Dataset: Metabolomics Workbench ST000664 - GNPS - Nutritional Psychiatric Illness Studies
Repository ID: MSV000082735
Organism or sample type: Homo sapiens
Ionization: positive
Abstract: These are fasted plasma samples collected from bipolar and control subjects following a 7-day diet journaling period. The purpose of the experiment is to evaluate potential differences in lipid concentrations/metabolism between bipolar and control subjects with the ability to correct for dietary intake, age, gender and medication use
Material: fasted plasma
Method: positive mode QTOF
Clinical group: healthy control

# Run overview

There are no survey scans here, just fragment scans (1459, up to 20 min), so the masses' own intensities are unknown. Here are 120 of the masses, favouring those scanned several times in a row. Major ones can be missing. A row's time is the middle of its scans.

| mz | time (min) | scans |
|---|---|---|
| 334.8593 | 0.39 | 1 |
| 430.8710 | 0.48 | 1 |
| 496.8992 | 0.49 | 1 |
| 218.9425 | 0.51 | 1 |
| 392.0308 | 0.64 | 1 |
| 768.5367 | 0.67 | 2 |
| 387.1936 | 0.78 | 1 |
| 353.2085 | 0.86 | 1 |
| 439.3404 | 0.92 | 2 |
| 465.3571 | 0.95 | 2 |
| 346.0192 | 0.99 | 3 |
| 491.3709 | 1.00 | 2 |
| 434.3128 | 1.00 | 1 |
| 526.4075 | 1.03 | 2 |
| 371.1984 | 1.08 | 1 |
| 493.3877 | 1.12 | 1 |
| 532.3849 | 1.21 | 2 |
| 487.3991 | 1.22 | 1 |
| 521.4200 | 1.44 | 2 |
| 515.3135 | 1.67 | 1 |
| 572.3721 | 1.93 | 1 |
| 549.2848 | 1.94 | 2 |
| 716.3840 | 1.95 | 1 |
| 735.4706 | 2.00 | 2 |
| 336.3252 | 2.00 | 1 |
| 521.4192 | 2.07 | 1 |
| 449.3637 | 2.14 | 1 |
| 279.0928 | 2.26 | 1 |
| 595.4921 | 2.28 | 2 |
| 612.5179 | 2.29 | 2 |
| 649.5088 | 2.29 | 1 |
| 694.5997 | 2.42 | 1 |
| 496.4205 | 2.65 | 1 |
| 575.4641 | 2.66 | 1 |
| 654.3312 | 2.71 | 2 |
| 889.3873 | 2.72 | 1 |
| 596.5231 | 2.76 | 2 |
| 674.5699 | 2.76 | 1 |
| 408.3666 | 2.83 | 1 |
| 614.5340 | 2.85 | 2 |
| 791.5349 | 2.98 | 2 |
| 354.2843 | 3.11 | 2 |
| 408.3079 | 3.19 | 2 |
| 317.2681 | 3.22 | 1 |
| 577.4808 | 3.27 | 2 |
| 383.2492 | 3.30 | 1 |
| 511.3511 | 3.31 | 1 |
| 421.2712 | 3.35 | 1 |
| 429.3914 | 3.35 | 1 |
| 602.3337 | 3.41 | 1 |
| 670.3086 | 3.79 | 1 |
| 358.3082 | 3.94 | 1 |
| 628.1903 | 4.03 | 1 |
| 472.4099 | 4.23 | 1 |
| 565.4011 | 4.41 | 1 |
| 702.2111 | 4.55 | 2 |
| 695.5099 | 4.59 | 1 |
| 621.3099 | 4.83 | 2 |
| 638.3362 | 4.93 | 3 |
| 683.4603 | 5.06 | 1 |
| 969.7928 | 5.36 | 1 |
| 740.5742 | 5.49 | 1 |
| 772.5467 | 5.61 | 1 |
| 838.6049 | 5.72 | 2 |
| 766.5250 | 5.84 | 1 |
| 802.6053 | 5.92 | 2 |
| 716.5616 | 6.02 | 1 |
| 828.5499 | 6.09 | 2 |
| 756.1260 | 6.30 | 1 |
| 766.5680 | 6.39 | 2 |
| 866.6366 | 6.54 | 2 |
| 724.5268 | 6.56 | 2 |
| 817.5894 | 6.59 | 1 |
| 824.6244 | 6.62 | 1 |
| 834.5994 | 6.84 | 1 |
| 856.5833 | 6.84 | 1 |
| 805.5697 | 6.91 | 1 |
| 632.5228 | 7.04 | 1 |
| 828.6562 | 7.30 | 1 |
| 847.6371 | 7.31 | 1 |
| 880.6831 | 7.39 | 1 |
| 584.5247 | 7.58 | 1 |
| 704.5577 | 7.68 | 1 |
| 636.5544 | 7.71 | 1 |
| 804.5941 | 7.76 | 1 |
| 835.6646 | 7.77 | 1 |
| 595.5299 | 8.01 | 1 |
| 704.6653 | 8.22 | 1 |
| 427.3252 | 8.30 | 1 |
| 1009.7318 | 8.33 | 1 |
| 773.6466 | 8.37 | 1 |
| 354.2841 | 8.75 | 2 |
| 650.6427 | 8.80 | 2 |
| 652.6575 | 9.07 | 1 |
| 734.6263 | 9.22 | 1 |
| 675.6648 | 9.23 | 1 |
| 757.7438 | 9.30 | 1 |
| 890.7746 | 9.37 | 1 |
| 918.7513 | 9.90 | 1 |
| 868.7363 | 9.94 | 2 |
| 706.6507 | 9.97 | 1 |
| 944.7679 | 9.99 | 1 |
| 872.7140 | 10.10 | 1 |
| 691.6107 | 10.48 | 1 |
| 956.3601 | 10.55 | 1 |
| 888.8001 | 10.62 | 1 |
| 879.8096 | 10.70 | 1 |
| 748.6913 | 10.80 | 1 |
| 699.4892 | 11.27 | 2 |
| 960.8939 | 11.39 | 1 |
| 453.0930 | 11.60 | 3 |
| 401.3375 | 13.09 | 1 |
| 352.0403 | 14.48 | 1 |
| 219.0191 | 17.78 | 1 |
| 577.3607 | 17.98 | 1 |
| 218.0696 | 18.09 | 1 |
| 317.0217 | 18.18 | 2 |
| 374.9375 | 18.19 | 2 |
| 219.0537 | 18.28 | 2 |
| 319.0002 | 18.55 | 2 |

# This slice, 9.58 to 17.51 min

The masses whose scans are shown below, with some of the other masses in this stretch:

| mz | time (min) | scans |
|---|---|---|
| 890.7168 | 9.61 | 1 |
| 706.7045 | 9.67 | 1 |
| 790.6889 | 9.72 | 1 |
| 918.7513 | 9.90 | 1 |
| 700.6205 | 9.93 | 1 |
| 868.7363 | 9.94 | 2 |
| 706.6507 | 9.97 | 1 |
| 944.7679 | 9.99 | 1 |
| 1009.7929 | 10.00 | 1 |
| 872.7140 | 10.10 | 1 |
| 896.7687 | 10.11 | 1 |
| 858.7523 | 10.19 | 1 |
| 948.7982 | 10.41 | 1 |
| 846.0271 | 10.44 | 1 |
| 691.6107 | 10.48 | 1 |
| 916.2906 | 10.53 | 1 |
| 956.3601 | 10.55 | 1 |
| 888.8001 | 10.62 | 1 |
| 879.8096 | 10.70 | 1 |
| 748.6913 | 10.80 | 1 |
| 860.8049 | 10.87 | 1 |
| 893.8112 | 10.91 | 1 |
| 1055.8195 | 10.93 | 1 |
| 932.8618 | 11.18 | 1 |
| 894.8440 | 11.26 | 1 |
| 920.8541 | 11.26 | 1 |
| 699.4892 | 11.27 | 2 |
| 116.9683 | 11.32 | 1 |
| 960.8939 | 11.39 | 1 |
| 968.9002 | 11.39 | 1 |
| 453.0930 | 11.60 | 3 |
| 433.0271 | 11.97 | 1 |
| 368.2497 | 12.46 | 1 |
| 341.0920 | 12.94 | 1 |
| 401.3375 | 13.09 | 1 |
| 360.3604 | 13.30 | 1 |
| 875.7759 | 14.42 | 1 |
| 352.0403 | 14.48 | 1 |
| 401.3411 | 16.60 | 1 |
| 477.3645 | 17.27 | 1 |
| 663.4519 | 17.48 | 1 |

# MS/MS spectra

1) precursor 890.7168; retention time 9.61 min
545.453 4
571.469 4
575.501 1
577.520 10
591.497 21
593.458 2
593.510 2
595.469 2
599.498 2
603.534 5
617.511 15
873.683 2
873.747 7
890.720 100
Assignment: Tentative composition C57H96NO6+.

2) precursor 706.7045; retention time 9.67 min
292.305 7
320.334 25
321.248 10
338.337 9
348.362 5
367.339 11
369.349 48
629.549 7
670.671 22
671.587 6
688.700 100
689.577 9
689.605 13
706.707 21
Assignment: C46H92NO3+; most likely C46H91NO3 as [M+H]+. No structure assigned. Confidence 0.91. Likely class: Sphingolipids.

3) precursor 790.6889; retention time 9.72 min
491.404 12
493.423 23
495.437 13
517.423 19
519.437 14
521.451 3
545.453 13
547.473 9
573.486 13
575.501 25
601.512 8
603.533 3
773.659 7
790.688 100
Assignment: Ion formula C49H92NO6+; adduct and structure open. Confidence 1.00. Likely class: Glycerolipids.

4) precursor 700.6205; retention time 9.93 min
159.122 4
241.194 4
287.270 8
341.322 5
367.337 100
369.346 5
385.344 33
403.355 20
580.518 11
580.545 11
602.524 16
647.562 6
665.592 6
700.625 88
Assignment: Tentative composition C45H82NO4+. Confidence 0.65.
Candidates for C45H78O4 [M+NH4]+, with the chance of each:
- CCCCCCCCC1OC1CCCCCCCC(=O)OC1CCC2(C)C3CCC4(C)C(C(C)CCCC(C)C)CCC4C3CC3OC32C1, p=0.13
- CCCCCCC(O)CC=CCCCCCCCC(=O)OC1CC(O)CC2=CCC3C4CCC(C(C)CCCC(C)C)C4(C)CCC3C21C, p=0.11
- CCCCCC=CCC=CCCCCCCCC(=O)OC1CCC2(C)C3CCC4(C)C(C(C)CCCC(C)C)CCC4C3CC(O)C2(O)C1 (in silico), p=0.05
- CCCCCC=CCC=CCCCCCCCC(=O)OC1CC2C3CCC(C(C)CCCC(C)C)C3(C)CCC2C2(C)CCC(O)CC12O (in silico), p=0.03
- other, p=0.68

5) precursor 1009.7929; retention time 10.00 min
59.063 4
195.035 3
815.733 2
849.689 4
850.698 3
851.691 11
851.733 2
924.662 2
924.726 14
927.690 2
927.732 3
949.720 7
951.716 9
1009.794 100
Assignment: Ion formula C65H105N2O6+; adduct and structure open. Another ion of the same compound would help confirm this. Confidence 0.97.

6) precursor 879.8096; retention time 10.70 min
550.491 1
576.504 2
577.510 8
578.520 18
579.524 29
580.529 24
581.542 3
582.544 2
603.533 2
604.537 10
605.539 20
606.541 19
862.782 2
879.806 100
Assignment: No formula scored well. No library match. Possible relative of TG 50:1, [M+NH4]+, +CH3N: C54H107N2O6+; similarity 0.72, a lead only.

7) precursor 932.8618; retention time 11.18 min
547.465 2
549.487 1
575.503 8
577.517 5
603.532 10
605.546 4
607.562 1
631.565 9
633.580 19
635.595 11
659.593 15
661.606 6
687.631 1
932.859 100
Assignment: Ion formula C59H114NO6+; adduct and structure open. Confidence 1.00. Likely class: Glycerolipids.

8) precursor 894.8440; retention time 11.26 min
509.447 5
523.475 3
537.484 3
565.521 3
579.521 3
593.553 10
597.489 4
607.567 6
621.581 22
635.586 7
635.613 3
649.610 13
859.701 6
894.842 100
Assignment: Formula only (level 4): ion C56H112NO6+; adduct uncertain.

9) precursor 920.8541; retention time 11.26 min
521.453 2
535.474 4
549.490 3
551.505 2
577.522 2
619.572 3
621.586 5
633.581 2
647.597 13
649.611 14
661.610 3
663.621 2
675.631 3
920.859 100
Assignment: Tentative composition C58H114NO6+.

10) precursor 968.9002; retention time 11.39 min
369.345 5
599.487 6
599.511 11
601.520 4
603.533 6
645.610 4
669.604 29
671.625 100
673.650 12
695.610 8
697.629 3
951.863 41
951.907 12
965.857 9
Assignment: Ion formula C63H118NO5+; adduct and structure open. Another ion of the same compound would help confirm this. Confidence 0.92.

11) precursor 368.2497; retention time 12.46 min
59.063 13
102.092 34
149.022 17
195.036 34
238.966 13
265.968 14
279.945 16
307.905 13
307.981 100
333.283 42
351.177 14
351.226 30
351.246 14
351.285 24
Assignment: Neutral losses: NH3 to 351.226. Fragments with one fitting formula: 102.092 C5H12NO+. No formula scored well. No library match.

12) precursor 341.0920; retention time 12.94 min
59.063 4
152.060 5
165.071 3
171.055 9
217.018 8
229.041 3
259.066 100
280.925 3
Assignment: Tentative formulas, best first: C18H14FN2O4+ 0.19. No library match.

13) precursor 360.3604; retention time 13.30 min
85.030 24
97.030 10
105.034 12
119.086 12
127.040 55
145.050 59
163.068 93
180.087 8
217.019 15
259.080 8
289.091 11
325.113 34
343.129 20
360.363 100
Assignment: Fragments with one fitting formula: 119.086 C9H11+, 97.030 C5H5O2+, 85.030 C4H5O2+. No formula scored well. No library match.

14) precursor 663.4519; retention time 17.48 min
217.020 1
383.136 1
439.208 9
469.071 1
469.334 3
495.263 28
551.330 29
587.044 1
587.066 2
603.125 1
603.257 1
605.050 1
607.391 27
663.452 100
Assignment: Tentative composition C42H64O4P+. Another ion of the same compound would help confirm this. Confidence 0.87.

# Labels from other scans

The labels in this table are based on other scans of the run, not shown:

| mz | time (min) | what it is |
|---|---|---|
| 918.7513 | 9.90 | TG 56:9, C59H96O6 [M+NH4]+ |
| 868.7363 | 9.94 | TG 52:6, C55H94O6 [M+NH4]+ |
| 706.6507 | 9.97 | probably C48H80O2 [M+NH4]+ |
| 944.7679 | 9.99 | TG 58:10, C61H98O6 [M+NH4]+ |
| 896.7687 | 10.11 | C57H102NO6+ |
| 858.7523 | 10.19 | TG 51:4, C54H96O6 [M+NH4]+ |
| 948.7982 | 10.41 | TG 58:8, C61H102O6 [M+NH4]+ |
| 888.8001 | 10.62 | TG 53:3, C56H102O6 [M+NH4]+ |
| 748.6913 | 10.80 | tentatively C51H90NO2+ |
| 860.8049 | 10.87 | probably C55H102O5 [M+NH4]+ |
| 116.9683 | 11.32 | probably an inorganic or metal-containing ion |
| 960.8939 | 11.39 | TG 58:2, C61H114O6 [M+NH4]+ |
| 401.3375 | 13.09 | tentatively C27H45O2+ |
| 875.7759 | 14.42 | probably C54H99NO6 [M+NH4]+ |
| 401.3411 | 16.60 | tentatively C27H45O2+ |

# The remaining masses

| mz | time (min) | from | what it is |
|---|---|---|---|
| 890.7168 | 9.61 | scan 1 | tentatively C57H96NO6+ |
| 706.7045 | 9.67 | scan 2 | probably C46H91NO3 [M+H]+ |
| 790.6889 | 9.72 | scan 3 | C49H92NO6+ |
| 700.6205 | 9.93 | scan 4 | tentatively C45H82NO4+ |
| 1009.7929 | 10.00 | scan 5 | probably C65H105N2O6+ |
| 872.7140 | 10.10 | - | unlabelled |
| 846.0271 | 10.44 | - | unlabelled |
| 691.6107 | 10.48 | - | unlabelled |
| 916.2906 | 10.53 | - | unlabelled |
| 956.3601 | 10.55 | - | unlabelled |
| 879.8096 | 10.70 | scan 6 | unlabelled |
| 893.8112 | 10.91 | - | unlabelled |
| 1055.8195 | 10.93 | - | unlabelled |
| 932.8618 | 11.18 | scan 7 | C59H114NO6+ |
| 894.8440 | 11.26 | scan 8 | C56H112NO6+ |
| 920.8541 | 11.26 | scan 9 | tentatively C58H114NO6+ |
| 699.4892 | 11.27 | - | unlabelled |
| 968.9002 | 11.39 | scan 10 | probably C63H118NO5+ |
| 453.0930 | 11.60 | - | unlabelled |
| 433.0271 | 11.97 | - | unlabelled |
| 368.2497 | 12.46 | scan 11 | unlabelled |
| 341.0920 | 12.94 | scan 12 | unlabelled |
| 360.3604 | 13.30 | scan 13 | unlabelled |
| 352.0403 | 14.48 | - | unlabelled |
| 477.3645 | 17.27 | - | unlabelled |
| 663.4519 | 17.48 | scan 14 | tentatively C42H64O4P+ |